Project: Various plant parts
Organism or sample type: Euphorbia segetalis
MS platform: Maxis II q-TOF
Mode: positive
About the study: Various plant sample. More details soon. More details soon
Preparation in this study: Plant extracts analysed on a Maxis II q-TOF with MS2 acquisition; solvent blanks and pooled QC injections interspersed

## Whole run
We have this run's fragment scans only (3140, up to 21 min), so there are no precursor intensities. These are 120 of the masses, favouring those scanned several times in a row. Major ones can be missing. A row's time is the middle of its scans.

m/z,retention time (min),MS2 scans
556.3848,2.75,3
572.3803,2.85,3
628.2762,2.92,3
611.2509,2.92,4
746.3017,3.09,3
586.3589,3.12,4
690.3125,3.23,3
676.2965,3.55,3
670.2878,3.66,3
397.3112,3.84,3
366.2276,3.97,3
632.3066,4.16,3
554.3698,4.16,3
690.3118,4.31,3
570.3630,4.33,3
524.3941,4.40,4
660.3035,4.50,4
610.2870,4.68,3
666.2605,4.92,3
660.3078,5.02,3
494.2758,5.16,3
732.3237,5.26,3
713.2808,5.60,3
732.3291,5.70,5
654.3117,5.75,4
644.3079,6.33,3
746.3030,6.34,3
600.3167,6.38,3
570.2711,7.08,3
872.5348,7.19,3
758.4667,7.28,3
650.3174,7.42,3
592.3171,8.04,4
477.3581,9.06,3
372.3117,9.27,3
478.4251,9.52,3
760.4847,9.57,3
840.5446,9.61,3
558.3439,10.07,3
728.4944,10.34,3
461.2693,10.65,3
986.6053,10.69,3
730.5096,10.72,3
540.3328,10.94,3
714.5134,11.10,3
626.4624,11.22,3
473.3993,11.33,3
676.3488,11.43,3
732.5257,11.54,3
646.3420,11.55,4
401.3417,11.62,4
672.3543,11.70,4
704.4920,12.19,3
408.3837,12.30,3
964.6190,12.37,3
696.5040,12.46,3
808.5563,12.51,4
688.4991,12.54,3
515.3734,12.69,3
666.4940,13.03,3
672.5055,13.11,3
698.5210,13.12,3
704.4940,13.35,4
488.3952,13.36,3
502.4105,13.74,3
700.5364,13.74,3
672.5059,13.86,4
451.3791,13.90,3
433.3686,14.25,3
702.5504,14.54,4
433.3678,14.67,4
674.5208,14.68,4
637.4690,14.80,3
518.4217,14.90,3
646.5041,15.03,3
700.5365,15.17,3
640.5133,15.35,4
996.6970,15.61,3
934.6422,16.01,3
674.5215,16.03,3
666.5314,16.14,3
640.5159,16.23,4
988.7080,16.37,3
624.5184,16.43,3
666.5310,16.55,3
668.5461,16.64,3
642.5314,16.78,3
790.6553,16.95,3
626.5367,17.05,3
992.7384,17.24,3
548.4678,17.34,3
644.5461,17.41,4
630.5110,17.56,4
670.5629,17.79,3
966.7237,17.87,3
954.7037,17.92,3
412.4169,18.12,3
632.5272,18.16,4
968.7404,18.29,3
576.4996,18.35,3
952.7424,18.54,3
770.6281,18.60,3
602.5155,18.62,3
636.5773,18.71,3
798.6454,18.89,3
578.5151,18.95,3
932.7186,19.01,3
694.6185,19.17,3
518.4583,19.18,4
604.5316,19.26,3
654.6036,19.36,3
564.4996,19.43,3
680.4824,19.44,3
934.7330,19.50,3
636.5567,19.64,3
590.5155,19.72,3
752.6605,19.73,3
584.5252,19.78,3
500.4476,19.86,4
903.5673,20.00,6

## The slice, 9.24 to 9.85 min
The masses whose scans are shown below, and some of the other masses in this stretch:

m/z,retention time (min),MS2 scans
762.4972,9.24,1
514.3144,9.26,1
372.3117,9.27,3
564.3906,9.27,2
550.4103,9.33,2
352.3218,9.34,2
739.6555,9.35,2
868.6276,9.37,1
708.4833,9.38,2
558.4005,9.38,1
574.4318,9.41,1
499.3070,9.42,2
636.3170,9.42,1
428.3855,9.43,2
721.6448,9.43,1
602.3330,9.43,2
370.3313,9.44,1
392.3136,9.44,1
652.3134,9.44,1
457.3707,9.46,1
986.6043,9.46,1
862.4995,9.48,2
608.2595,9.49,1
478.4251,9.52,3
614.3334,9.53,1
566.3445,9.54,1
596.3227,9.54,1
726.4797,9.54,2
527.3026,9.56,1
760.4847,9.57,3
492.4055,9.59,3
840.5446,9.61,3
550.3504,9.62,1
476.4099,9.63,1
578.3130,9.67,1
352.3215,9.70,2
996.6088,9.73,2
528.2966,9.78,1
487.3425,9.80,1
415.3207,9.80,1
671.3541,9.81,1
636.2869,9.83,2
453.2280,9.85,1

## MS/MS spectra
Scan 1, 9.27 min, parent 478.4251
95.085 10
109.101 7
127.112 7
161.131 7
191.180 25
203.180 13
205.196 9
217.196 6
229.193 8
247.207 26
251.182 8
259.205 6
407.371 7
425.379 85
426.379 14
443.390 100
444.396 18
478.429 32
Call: Best ion formula, uncertain: C30H56NO3+. A better scan would help confirm this.

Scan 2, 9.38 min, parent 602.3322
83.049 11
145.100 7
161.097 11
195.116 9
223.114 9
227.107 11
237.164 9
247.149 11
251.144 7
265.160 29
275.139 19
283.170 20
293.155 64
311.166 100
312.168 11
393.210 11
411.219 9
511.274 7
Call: Best ion formula, uncertain: C33H48NO9+. Estimated probability 0.84.
Assigned peaks: 393.210 C18H33O9+ | 311.166 C23H21N+• | 247.149 C19H19+ | 237.164 C18H21+ | 227.107 C15H15O2+ | 195.116 C15H15+ | 161.097 C11H13O+ | 145.100 C11H13+ | 83.049 C5H7O+

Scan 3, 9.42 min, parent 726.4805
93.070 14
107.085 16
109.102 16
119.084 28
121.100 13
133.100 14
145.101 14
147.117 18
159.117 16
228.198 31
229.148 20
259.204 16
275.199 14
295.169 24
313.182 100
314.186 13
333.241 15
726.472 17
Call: Ion formula C39H68NO11+; adduct and structure open. A better scan would help confirm this. Estimated probability 0.93.
Assigned peaks: 726.472 C39H68NO11+ precursor | 333.241 C21H33O3+ | 313.182 C23H23N+• | 295.169 C20H23O2+ | 275.199 C18H27O2+ | 259.204 C18H27O+ | 159.117 C12H15+ | 147.117 C11H15+ | 145.101 C11H13+ | 119.084 C9H11+ | 109.102 C8H13+ | 107.085 C8H11+ | 93.070 C7H9+

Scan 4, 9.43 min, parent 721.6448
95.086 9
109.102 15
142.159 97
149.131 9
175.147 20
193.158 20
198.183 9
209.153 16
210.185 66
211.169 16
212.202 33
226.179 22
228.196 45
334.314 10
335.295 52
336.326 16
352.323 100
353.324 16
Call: Small ions: 149.131 C11H17+, 142.159 C9H20N+, 95.086 C7H11+.

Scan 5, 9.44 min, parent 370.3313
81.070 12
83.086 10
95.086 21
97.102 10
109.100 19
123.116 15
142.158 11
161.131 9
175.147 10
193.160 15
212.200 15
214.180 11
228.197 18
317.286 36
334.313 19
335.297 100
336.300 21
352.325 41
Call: Best ion formula, uncertain: C22H44NO3+. This ion alone may not settle the call.

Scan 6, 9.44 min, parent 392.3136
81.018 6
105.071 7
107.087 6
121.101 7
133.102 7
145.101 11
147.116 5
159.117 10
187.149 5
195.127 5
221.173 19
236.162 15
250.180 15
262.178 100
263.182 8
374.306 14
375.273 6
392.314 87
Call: Ion C22H43NNaO3+, likely [M+Na]+ of C22H43NO3; structure open. This ion alone may not settle the call. Estimated probability 0.77.
Assigned peaks: 392.314 C22H43NNaO3+ precursor | 262.178 C14H25NNaO2+ | 236.162 C12H23NNaO2+ | 187.149 C14H19+ | 159.117 C12H15+ | 147.116 C11H15+ | 145.101 C11H13+

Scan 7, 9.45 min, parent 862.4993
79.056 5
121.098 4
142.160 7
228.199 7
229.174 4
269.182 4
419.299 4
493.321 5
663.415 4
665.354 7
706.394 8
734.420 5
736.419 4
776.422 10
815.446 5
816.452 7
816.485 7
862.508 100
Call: Mass differences fit C2H6O to 816.452.

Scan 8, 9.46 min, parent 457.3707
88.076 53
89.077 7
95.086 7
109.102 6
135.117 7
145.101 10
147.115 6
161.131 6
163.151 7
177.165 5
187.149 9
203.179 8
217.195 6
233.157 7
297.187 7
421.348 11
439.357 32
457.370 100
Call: Mass differences fit H2O to 439.357, 2 H2O to 421.348. Small ions: 161.131 C12H17+, 145.101 C11H13+, 135.117 C10H15+, 88.076 C4H10NO+.

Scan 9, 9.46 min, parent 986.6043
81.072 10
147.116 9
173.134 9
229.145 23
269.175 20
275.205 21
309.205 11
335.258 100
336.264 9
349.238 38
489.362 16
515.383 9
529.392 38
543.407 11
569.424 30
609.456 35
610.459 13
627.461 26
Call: Best ion formula, uncertain: C51H88NO17+. Estimated probability 0.64.
Assigned peaks: 627.461 C39H63O6+ | 609.456 C32H65O10+ | 569.424 C29H61O10+ | 349.238 C21H33O4+ | 335.258 C21H35O3+ | 309.205 C18H29O4+ | 269.175 C15H25O4+ | 229.145 C15H19NO+• | 147.116 C11H15+

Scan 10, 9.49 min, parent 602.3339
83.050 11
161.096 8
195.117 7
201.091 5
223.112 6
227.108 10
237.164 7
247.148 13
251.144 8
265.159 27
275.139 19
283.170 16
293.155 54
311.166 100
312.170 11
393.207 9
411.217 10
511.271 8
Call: Best ion formula, uncertain: C33H48NO9+. Estimated probability 0.84.
Assigned peaks: 411.217 C25H31O5+ | 393.207 C25H29O4+ | 311.166 C23H21N+• | 283.170 C19H23O2+ | 265.159 C19H21O+ | 247.148 C19H19+ | 237.164 C18H21+ | 223.112 C16H15O+ | 201.091 C13H13O2+ | 195.117 C15H15+ | 161.096 C11H13O+ | 83.050 C5H7O+

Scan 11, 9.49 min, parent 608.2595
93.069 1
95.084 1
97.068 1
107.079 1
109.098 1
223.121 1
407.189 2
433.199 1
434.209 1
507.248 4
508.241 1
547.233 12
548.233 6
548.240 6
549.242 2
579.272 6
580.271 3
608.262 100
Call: Small ions: 93.069 C7H9+.

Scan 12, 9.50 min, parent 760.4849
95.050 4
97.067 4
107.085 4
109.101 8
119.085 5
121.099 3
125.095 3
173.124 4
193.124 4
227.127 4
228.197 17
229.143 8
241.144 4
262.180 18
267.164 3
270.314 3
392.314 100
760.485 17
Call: Best ion formula, uncertain: C39H70NO13+. Estimated probability 0.59.
Assigned peaks: 760.485 C39H70NO13+ precursor | 392.314 C24H42NO3+ | 262.180 C16H24NO2+ | 229.143 C12H21O4+ | 227.127 C12H19O4+ | 119.085 C9H11+ | 109.101 C8H13+ | 107.085 C8H11+

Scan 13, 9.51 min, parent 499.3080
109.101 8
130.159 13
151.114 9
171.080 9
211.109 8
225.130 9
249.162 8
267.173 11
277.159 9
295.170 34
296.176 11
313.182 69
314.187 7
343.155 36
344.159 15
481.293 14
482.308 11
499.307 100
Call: Small ions: 130.159 C8H20N+, 109.101 C8H13+.

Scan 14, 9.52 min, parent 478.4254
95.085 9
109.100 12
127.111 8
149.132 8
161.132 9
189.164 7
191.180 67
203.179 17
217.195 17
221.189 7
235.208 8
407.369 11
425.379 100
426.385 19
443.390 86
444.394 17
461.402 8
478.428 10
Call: Ion formula C30H56NO3+; adduct and structure open.

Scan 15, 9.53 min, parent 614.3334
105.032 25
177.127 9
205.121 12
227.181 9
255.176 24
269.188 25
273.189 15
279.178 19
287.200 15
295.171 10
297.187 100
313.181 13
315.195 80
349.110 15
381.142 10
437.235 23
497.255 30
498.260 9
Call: Ion formula C34H48NO9+; adduct and structure open. A better scan would help confirm this.

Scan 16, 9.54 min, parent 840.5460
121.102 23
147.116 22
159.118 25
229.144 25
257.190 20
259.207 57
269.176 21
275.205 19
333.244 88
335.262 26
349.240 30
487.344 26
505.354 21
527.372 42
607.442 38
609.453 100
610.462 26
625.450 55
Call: Small ions: 147.116 C11H15+.

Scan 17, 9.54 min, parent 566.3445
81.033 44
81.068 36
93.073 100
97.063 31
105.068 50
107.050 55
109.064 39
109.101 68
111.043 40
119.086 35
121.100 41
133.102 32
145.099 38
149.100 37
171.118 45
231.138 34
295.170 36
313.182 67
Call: Small ions: 109.101 C8H13+, 81.033 C5H5O+.

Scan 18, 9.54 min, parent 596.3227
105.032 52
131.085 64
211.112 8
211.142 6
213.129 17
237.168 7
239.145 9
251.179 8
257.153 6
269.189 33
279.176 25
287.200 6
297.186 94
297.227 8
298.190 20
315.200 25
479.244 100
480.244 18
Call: Best ion formula, uncertain: C34H46NO8+. This ion alone may not settle the call. Estimated probability 0.68.
Assigned peaks: 287.200 C19H27O2+ | 269.189 C19H25O+ | 257.153 C17H21O2+ | 251.179 C19H23+ | 237.168 C11H25O5+ | 211.112 C15H15O+ | 131.085 C10H11+ | 105.032 C7H5O+

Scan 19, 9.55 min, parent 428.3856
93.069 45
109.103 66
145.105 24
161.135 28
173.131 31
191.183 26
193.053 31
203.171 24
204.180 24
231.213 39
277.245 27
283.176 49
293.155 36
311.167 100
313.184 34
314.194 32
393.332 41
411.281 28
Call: Small ions: 173.131 C13H17+, 93.069 C7H9+.

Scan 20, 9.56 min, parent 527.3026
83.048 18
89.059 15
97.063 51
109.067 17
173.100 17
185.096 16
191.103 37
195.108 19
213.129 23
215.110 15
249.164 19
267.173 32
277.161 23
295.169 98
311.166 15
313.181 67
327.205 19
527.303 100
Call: Small ions: 89.059 C4H9O2+. Possible markers: 89.059 (polyethylene glycol unit).

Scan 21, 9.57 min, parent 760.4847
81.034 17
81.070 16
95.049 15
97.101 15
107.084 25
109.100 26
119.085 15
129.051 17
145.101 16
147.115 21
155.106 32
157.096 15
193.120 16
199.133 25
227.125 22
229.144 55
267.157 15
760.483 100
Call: Best ion formula, uncertain: C39H70NO13+.

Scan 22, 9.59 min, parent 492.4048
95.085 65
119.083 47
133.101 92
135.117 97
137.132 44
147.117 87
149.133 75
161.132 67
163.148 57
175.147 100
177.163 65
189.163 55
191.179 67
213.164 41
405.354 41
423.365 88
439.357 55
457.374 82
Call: Ion formula C30H54NO4+; adduct and structure open. Estimated probability 0.94.
Assigned peaks: 439.357 C30H47O2+ (2 H2O + NH3 lost) | 213.164 C16H21+ | 191.179 C14H23+ | 189.163 C14H21+ | 177.163 C13H21+ | 175.147 C13H19+ | 163.148 C12H19+ | 161.132 C12H17+ | 149.133 C11H17+ | 147.117 C11H15+ | 137.132 C10H17+ | 135.117 C10H15+ | 95.085 C7H11+

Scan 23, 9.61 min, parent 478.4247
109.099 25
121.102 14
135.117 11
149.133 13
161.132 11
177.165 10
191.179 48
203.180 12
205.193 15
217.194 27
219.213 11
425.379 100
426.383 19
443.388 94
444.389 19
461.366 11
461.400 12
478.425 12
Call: [M+NH4]+ of C30H52O3; a weak lead is Cabraleadiol, CC(C)(O)C1CCC(C)(C2CCC3(C)C2CCC2C4(C)CCC(O)C(C)(C)C4CCC23C)O1 or something close to it. Estimated probability 0.50.
Ranked candidates for C30H52O3 [M+NH4]+: Cabraleadiol, CC(C)(O)C1CCC(C)(C2CCC3(C)C2CCC2C4(C)CCC(O)C(C)(C)C4CCC23C)O1 (18%) | C=C(CCC(O)C(C)(C)O)C1CCC2(C)C1CCC1C3(C)CCC(O)C(C)(C)C3CCC12C (4%) | Protopanaxadiol, CC(C)=CCCC(C)(O)C1CCC2(C)C1C(O)CC1C3(C)CCC(O)C(C)(C)C3CCC12C (3%) | something else (75%)
Assigned peaks: 478.425 C30H56NO3+ precursor | 461.400 C30H53O3+ (NH3 lost) | 443.388 C30H51O2+ (H2O + NH3 lost) | 425.379 C30H49O+ (2 H2O + NH3 lost) | 217.194 C16H25+ | 191.179 C14H23+ | 161.132 C12H17+ | 149.133 C11H17+ | 135.117 C10H15+

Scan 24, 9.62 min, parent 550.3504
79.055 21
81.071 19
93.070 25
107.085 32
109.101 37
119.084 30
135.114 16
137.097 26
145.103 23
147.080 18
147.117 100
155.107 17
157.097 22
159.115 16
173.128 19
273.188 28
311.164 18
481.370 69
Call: Small ions: 157.097 C7H13N2O2+, 155.107 C9H15O2+, 147.117 C11H15+, 109.101 C8H13+, 107.085 C8H11+, 93.070 C7H9+.

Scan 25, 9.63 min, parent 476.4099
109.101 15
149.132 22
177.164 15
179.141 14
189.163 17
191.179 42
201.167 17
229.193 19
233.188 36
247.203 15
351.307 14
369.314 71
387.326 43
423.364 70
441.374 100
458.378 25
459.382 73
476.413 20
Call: Ion formula C30H54NO3+; adduct and structure open. A better scan would help confirm this.

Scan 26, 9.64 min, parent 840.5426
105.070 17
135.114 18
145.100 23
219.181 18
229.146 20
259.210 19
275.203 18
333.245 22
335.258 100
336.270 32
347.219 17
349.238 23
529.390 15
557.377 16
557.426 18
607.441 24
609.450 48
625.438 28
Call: Small ions: 145.100 C11H13+, 105.070 C8H9+.

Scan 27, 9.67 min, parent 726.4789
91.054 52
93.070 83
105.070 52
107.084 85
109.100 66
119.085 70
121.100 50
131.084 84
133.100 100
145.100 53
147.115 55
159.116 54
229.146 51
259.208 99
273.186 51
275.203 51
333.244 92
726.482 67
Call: Small ions: 159.116 C12H15+, 145.100 C11H13+, 119.085 C9H11+, 105.070 C8H9+, 93.070 C7H9+, 91.054 C7H7+. Possible markers: 91.054 (benzyl or tropylium).

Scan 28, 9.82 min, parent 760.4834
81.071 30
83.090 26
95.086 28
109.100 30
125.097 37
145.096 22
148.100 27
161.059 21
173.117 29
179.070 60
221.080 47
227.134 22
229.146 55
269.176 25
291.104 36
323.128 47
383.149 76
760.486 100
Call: Best ion formula, uncertain: C39H70NO13+. Estimated probability 0.54.
Assigned peaks: 760.486 C39H70NO13+ precursor | 383.149 C22H23O6+ | 323.128 C20H19O4+ | 291.104 C22H13N+• | 269.176 C18H23NO+• | 229.146 C15H19NO+• | 221.080 C12H13O4+ | 179.070 C10H11O3+ | 173.117 C9H17O3+ | 161.059 C10H9O2+ | 125.097 C8H13O+ | 109.100 C8H13+

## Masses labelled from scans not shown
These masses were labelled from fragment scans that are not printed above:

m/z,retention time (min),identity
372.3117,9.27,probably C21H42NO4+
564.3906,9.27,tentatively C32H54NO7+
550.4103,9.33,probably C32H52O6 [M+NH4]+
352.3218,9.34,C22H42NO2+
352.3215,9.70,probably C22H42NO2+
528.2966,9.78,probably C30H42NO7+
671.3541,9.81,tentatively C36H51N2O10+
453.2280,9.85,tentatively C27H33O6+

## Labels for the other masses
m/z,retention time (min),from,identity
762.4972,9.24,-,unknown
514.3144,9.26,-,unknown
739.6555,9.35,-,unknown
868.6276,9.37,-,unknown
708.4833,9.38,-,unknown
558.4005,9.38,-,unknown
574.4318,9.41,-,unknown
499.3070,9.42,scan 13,unknown
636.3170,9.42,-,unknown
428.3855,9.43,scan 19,unknown
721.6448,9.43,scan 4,unknown
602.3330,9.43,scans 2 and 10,tentatively C33H48NO9+
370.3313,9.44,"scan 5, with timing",probably [M+H]+ of the molecule that gives 392.3136 (C22H43NO3)
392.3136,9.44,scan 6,probably C22H43NO3 [M+Na]+
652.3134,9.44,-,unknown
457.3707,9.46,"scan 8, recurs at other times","unknown (perhaps background, or a peak's tail)"
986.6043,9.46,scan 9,tentatively C51H88NO17+
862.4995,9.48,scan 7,unknown
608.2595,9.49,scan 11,unknown
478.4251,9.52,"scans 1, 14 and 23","tentatively Cabraleadiol or an isomer, C30H52O3 [M+NH4]+"
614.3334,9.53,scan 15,probably C34H48NO9+
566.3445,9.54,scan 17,unknown
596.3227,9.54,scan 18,tentatively C34H46NO8+
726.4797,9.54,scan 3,probably C39H68NO11+
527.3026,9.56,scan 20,unknown
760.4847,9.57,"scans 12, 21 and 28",tentatively C39H70NO13+
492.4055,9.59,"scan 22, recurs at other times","C30H54NO4+ (perhaps background, or a peak's tail)"
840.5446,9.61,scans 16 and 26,unknown
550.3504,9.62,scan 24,unknown
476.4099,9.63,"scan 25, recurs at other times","probably C30H54NO3+ (perhaps background, or a peak's tail)"
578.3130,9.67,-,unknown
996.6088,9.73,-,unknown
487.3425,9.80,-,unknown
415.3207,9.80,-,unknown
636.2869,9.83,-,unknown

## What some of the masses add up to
- At 9.44 min, 2 masses probably come from one molecule, C22H43NO3: 392.3136 [M+Na]+ and 370.3313 [M+H]+.